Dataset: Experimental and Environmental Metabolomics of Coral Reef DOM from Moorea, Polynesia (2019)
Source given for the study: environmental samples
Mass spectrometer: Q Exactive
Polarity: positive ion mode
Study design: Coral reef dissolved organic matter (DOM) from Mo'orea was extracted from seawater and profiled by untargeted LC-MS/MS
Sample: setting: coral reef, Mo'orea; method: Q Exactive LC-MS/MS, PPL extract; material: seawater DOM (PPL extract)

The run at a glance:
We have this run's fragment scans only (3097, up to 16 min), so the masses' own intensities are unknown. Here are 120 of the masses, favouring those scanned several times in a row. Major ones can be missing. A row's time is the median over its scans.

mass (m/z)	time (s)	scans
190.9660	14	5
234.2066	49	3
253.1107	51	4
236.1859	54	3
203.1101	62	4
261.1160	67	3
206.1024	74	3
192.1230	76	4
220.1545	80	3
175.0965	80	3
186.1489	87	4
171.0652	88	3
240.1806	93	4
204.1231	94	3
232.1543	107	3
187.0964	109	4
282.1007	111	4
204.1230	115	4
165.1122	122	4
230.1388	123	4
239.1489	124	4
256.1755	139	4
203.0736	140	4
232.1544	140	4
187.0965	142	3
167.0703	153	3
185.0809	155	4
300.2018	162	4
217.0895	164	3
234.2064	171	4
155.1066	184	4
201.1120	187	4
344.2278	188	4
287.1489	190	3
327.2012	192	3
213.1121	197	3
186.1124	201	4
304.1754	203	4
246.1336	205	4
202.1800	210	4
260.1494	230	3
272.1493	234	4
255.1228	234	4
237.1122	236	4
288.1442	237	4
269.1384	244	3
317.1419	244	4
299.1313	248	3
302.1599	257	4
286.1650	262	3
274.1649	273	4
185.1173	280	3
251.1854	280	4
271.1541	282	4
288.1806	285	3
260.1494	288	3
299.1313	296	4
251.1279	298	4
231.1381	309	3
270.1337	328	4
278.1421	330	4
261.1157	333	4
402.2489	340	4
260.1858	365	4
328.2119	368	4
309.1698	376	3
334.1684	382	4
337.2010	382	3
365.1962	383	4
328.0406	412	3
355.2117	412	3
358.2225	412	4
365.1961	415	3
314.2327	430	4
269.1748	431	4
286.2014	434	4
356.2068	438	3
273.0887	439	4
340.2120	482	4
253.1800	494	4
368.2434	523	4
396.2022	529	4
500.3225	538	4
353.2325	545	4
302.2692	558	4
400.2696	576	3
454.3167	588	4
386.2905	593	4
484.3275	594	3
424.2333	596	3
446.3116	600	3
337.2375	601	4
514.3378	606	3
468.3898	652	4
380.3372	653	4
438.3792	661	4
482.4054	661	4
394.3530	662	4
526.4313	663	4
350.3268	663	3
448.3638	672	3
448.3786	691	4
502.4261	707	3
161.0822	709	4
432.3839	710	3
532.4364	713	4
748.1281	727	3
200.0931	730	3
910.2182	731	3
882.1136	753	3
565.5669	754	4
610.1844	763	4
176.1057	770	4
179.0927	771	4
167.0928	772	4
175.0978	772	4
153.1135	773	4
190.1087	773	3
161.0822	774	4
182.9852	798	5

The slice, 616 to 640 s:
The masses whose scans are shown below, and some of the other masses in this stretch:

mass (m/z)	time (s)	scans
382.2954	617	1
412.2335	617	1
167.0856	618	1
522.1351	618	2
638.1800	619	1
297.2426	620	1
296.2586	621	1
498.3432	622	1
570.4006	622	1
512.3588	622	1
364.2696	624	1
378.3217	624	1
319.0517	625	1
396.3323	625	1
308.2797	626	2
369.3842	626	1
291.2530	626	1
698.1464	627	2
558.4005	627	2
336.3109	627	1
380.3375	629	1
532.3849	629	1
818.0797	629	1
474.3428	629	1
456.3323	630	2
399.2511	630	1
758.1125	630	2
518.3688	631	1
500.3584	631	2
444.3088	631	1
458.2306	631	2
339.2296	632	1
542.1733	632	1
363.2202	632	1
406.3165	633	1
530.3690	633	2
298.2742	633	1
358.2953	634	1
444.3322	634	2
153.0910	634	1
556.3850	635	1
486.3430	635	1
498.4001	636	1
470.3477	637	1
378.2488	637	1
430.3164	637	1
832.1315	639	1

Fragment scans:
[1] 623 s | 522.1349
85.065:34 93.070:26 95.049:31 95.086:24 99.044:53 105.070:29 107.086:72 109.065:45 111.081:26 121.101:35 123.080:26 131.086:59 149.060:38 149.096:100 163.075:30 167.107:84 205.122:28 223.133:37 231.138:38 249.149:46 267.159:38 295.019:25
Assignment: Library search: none. Candidate ion formulas, none certain: C18H30NNaO13P+ 0.25. By mass alone: 167.107 C10H15O2+, 131.086 C10H11+, 111.081 C7H11O+, 109.065 C7H9O+, 107.086 C8H11+, 105.070 C8H9+, 99.044 C5H7O2+, 95.086 C7H11+, 95.049 C6H7O+, 93.070 C7H9+, 85.065 C5H9O+.

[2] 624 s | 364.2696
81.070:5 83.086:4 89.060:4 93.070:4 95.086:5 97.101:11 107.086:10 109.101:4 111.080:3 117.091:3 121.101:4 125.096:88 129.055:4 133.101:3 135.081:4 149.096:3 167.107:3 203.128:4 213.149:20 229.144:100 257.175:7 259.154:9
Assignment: C18H38NO6+; most likely C18H34O6 as [M+NH4]+. No structure assigned.

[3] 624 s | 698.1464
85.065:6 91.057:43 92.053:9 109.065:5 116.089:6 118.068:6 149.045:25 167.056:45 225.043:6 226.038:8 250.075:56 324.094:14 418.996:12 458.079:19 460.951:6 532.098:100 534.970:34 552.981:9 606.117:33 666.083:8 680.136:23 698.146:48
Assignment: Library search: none. No formula scored well. Losses from the precursor: H2O to 680.136. By mass alone: 149.045 C5H9O5+, 109.065 C7H9O+, 85.065 C5H9O+.

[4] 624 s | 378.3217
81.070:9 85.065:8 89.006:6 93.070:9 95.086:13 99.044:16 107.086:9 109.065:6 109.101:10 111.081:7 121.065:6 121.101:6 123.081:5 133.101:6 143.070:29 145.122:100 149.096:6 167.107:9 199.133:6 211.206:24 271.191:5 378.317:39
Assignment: C20H44NO5+; most likely C20H40O5 as [M+NH4]+. No structure assigned. This scan alone may not settle the call.
Assigned peaks: 81.070: C6H9+ | 85.065: C5H9O+ | 93.070: C7H9+ | 95.086: C7H11+ | 99.044: C5H7O2+ | 107.086: C8H11+ | 109.065: C7H9O+ | 109.101: C8H13+ | 111.081: C7H11O+ | 121.065: C8H9O+ | 143.070: C7H11O3+ | 145.122: C8H17O2+ | 167.107: C10H15O2+ | 199.133: C11H19O3+
Possible structures (probability): 0.48 1,6,11,16,21-pentaoxacyclopentacosane, C1CCOCCCCOCCCCOCCCCOCCCCOC1 as [M+NH4]+ | 0.04 4-[4-[4-[4-(4-aminobutoxy)butoxy]butoxy]butoxy]butan-1-ol, NCCCCOCCCCOCCCCOCCCCOCCCCO as [M+H]+ | 0.48 something else

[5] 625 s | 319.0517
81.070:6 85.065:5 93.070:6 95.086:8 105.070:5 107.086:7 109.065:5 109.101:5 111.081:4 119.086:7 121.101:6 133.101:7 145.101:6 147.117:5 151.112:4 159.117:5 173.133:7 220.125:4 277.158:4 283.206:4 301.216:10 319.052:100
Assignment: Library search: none. No formula scored well. By mass alone: 111.081 C7H11O+, 109.101 C8H13+, 109.065 C7H9O+, 107.086 C8H11+, 105.070 C8H9+, 95.086 C7H11+, 93.070 C7H9+, 85.065 C5H9O+, 81.070 C6H9+.

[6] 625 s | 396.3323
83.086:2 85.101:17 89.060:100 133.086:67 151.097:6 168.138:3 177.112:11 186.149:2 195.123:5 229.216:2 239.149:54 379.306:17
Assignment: [M+NH4]+ of C20H42O6; a weak lead is 2-[2-[2-[2-(2-decoxyethoxy)ethoxy]ethoxy]ethoxy]ethanol, CCCCCCCCCCOCCOCCOCCOCCOCCO or something close to it. Class: Organooxygen compounds.
Assigned peaks: 85.101: C6H13+ | 89.060: C4H9O2+ | 151.097: C6H15O4+ | 177.112: C8H17O4+ | 195.123: C8H19O5+ | 239.149: C10H23O6+ | 379.306: C20H43O6+ (NH3 lost)

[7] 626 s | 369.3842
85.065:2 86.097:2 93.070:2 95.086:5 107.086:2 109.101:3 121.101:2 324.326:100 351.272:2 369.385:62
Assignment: [M+H]+ of C23H48N2O; probably Stearamidopropyl dimethylamine, CCCCCCCCCCCCCCCCCC(=O)NCCCN(C)C or a near isomer. Class: Fatty Acyls.
Assigned peaks: 95.086: C7H11+ | 324.326: C21H42NO+ (C2H7N lost) | 369.385: precursor

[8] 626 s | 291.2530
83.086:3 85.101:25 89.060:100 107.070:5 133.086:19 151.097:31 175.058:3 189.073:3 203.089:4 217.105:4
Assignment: [M+H]+ of C16H34O4; a weak lead is 2-[2-(2-decoxyethoxy)ethoxy]ethanol, CCCCCCCCCCOCCOCCOCCO or something close to it. Class: Organooxygen compounds.
Assigned peaks: 85.101: C6H13+ | 107.070: C4H11O3+ | 151.097: C6H15O4+

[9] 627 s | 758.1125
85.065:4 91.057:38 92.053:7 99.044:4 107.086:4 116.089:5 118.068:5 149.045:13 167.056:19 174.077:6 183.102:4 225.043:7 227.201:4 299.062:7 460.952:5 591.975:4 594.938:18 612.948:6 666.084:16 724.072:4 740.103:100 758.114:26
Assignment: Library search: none. No formula scored well. Losses from the precursor: H2O to 740.103. By mass alone: 174.077 C7H12NO4+.

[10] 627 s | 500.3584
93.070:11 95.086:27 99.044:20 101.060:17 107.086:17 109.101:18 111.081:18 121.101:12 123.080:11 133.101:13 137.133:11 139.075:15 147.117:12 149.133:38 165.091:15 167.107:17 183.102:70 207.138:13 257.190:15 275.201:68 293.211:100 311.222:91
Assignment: C27H50NO7+; most likely C27H46O7 as [M+NH4]+. No structure assigned.
Assigned peaks: 93.070: C7H9+ | 95.086: C7H11+ | 99.044: C5H7O2+ | 101.060: C5H9O2+ | 107.086: C8H11+ | 109.101: C8H13+ | 111.081: C7H11O+ | 137.133: C10H17+ | 139.075: C8H11O2+ | 147.117: C11H15+ | 149.133: C11H17+ | 165.091: C10H13O2+ | 167.107: C10H15O2+ | 183.102: C10H15O3+ | 207.138: C13H19O2+ | 257.190: C18H25O+ | 293.211: C18H29O3+ | 311.222: C18H31O4+

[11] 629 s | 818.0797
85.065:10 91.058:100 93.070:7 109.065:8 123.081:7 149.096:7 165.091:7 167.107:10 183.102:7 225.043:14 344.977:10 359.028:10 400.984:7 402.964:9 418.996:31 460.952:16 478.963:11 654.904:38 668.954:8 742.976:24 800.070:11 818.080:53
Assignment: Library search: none. No formula scored well. Losses from the precursor: H2O to 800.070. By mass alone: 167.107 C10H15O2+, 165.091 C10H13O2+, 109.065 C7H9O+, 93.070 C7H9+, 85.065 C5H9O+.

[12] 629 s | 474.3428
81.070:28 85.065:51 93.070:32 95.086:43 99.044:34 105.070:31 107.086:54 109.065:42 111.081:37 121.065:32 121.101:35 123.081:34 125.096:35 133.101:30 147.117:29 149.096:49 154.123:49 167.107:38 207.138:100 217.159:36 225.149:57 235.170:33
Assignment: Ion formula probably C25H48NO7+. Another ion of the same compound would help confirm this.
Assigned peaks: 81.070: C6H9+ | 85.065: C5H9O+ | 93.070: C7H9+ | 95.086: C7H11+ | 99.044: C5H7O2+ | 105.070: C8H9+ | 107.086: C8H11+ | 109.065: C7H9O+ | 111.081: C7H11O+ | 121.065: C8H9O+ | 125.096: C8H13O+ | 147.117: C11H15+ | 154.123: C9H16NO+ | 167.107: C10H15O2+ | 207.138: C13H19O2+ | 217.159: C15H21O+ | 225.149: C13H21O3+ | 235.170: C15H23O2+

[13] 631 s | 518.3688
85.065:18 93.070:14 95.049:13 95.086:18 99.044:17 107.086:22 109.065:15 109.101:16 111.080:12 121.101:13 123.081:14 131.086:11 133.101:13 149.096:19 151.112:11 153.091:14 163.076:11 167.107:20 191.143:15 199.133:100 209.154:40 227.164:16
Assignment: C27H52NO8+; most likely C27H48O8 as [M+NH4]+. No structure assigned.
Assigned peaks: 85.065: C5H9O+ | 93.070: C7H9+ | 95.049: C6H7O+ | 95.086: C7H11+ | 99.044: C5H7O2+ | 107.086: C8H11+ | 109.065: C7H9O+ | 109.101: C8H13+ | 111.080: C7H11O+ | 131.086: C10H11+ | 151.112: C10H15O+ | 153.091: C9H13O2+ | 163.076: C10H11O2+ | 167.107: C10H15O2+ | 191.143: C13H19O+ | 199.133: C11H19O3+ | 209.154: C13H21O2+ | 227.164: C13H23O3+

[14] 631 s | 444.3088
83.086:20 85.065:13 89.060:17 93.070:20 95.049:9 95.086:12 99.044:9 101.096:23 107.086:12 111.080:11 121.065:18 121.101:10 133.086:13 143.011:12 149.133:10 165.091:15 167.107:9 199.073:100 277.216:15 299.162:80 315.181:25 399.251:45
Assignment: Ion formula probably C20H47NO7P+. This scan alone may not settle the call.
Assigned peaks: 83.086: C6H11+ | 85.065: C5H9O+ | 89.060: C4H9O2+ | 93.070: C7H9+ | 95.049: C6H7O+ | 95.086: C7H11+ | 99.044: C5H7O2+ | 101.096: C6H13O+ | 107.086: C8H11+ | 111.080: C7H11O+ | 121.065: C8H9O+ | 143.011: C2H8O5P+ | 149.133: C11H17+ | 165.091: C10H13O2+ | 167.107: C10H15O2+ | 199.073: C6H16O5P+ | 277.216: C18H29O2+ | 299.162: C12H28O6P+ | 399.251: C18H40O7P+ (C2H7N lost)

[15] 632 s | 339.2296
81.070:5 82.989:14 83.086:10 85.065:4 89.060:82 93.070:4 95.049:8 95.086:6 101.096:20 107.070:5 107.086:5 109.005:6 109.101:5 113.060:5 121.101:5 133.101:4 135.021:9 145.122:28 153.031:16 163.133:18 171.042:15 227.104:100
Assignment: Ion formula probably C16H36O5P+. Class: Organooxygen compounds.
Assigned peaks: 81.070: C6H9+ | 82.989: H4O3P+ | 83.086: C6H11+ | 85.065: C5H9O+ | 89.060: C4H9O2+ | 93.070: C7H9+ | 95.049: C6H7O+ | 95.086: C7H11+ | 101.096: C6H13O+ | 107.086: C8H11+ | 109.005: C2H6O3P+ | 109.101: C8H13+ | 113.060: C6H9O2+ | 135.021: C4H8O3P+ | 145.122: C8H17O2+ | 153.031: C4H10O4P+ | 171.042: C4H12O5P+ | 227.104: C8H20O5P+

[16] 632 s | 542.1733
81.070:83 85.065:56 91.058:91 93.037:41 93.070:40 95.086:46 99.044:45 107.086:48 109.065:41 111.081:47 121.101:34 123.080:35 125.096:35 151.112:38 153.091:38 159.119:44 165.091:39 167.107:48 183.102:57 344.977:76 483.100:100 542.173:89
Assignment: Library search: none. No formula scored well. Losses from the precursor: C3H9N to 483.100. By mass alone: 167.107 C10H15O2+, 165.091 C10H13O2+, 153.091 C9H13O2+, 151.112 C10H15O+, 125.096 C8H13O+, 111.081 C7H11O+, 109.065 C7H9O+, 107.086 C8H11+, 99.044 C5H7O2+, 95.086 C7H11+, 93.070 C7H9+, 85.065 C5H9O+, 81.070 C6H9+.

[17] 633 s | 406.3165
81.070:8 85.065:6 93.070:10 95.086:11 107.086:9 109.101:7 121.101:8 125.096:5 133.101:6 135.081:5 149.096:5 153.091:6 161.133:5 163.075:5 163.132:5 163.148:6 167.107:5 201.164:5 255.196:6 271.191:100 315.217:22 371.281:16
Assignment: C21H44NO6+; most likely C21H40O6 as [M+NH4]+. No structure assigned. Much of the strong signal is not assigned to this ion.

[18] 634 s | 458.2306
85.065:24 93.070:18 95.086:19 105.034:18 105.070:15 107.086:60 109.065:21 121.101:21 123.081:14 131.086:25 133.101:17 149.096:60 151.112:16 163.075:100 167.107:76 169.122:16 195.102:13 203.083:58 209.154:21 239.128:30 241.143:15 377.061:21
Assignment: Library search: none. Candidate ion formulas, none certain: C22H37NO7P+ 0.30. By mass alone: 169.122 C10H17O2+, 167.107 C10H15O2+, 151.112 C10H15O+, 131.086 C10H11+, 109.065 C7H9O+, 107.086 C8H11+, 105.070 C8H9+, 95.086 C7H11+, 93.070 C7H9+, 85.065 C5H9O+.

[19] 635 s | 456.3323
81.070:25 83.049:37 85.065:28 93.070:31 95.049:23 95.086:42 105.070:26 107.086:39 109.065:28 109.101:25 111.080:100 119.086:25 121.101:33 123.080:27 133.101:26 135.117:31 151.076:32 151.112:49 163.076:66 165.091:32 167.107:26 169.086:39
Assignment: C25H46NO6+; most likely C25H42O6 as [M+NH4]+. No structure assigned.
Assigned peaks: 81.070: C6H9+ | 83.049: C5H7O+ | 85.065: C5H9O+ | 93.070: C7H9+ | 95.049: C6H7O+ | 95.086: C7H11+ | 105.070: C8H9+ | 107.086: C8H11+ | 109.065: C7H9O+ | 109.101: C8H13+ | 111.080: C7H11O+ | 119.086: C9H11+ | 135.117: C10H15+ | 151.076: C9H11O2+ | 151.112: C10H15O+ | 163.076: C10H11O2+ | 165.091: C10H13O2+ | 167.107: C10H15O2+ | 169.086: C9H13O3+

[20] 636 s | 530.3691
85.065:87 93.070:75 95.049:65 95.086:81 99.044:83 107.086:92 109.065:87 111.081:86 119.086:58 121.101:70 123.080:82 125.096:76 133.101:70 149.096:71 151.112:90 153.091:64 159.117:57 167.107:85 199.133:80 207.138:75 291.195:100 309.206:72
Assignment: Ion formula probably C28H52NO8+.
Assigned peaks: 85.065: C5H9O+ | 93.070: C7H9+ | 95.049: C6H7O+ | 95.086: C7H11+ | 99.044: C5H7O2+ | 107.086: C8H11+ | 109.065: C7H9O+ | 111.081: C7H11O+ | 119.086: C9H11+ | 125.096: C8H13O+ | 151.112: C10H15O+ | 153.091: C9H13O2+ | 159.117: C12H15+ | 167.107: C10H15O2+ | 199.133: C11H19O3+ | 207.138: C13H19O2+ | 291.195: C18H27O3+ | 309.206: C18H29O4+

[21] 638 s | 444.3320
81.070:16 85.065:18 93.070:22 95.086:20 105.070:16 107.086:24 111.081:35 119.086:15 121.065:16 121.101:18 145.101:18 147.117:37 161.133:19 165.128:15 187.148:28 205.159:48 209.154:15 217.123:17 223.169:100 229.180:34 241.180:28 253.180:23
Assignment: C24H46NO6+; most likely C24H42O6 as [M+NH4]+. No structure assigned.
Assigned peaks: 81.070: C6H9+ | 85.065: C5H9O+ | 93.070: C7H9+ | 95.086: C7H11+ | 105.070: C8H9+ | 107.086: C8H11+ | 111.081: C7H11O+ | 119.086: C9H11+ | 121.065: C8H9O+ | 147.117: C11H15+ | 161.133: C12H17+ | 165.128: C11H17O+ | 187.148: C14H19+ | 205.159: C14H21O+ | 209.154: C13H21O2+ | 217.123: C14H17O2+ | 223.169: C14H23O2+ | 229.180: C13H25O3+ | 241.180: C14H25O3+ | 253.180: C15H25O3+

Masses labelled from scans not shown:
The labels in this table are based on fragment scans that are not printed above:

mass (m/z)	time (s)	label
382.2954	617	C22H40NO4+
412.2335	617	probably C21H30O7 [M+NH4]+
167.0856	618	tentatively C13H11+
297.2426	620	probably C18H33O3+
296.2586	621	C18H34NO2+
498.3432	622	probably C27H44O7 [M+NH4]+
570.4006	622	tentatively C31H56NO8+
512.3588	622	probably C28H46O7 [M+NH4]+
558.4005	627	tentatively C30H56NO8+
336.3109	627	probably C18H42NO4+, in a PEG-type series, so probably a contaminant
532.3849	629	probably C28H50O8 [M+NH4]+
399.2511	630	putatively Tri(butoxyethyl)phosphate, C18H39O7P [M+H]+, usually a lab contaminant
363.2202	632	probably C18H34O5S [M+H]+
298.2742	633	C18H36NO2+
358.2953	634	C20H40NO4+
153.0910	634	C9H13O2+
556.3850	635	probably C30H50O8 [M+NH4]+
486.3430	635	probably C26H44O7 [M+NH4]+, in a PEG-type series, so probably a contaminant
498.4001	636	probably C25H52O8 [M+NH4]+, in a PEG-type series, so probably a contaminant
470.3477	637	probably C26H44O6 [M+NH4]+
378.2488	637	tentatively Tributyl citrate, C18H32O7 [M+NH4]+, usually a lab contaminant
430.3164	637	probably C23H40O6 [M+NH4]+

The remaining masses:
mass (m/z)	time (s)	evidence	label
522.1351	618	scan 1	no label
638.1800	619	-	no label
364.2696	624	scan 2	probably C18H34O6 [M+NH4]+
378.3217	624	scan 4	probably C20H40O5 [M+NH4]+
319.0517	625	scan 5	no label
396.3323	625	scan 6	tentatively 2-[2-[2-[2-(2-decoxyethoxy)ethoxy]ethoxy]ethoxy]ethanol or an isomer, C20H42O6 [M+NH4]+, usually a lab contaminant
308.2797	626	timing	probably [M+NH4]+ of the molecule that gives 291.2530 (tentatively 2-[2-(2-decoxyethoxy)ethoxy]ethanol or an isomer), usually a lab contaminant
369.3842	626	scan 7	likely Stearamidopropyl dimethylamine or an isomer, C23H48N2O [M+H]+, usually a lab contaminant
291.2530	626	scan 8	tentatively 2-[2-(2-decoxyethoxy)ethoxy]ethanol or an isomer, C16H34O4 [M+H]+, usually a lab contaminant
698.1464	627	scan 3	no label
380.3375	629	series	likely a PEG-type polymer or detergent, one of a series with steps of C2H4O
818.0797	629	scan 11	no label
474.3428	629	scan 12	tentatively C25H48NO7+
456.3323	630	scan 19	probably C25H42O6 [M+NH4]+
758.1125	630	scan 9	no label
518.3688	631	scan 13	probably C27H48O8 [M+NH4]+
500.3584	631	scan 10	probably C27H46O7 [M+NH4]+
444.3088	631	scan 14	tentatively C20H47NO7P+
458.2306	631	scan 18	no label
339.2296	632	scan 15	tentatively C16H36O5P+
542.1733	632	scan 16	no label
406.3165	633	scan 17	probably C21H40O6 [M+NH4]+ (the spectrum may be mixed)
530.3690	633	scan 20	tentatively C28H52NO8+, in a PEG-type series, so probably a contaminant
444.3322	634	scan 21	probably C24H42O6 [M+NH4]+
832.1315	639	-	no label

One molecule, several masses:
- At 626 s, 2 masses probably come from one molecule, tentatively 2-[2-(2-decoxyethoxy)ethoxy]ethanol or an isomer (C16H34O4), usually a lab contaminant: 291.2530 [M+H]+ and 308.2797 [M+NH4]+.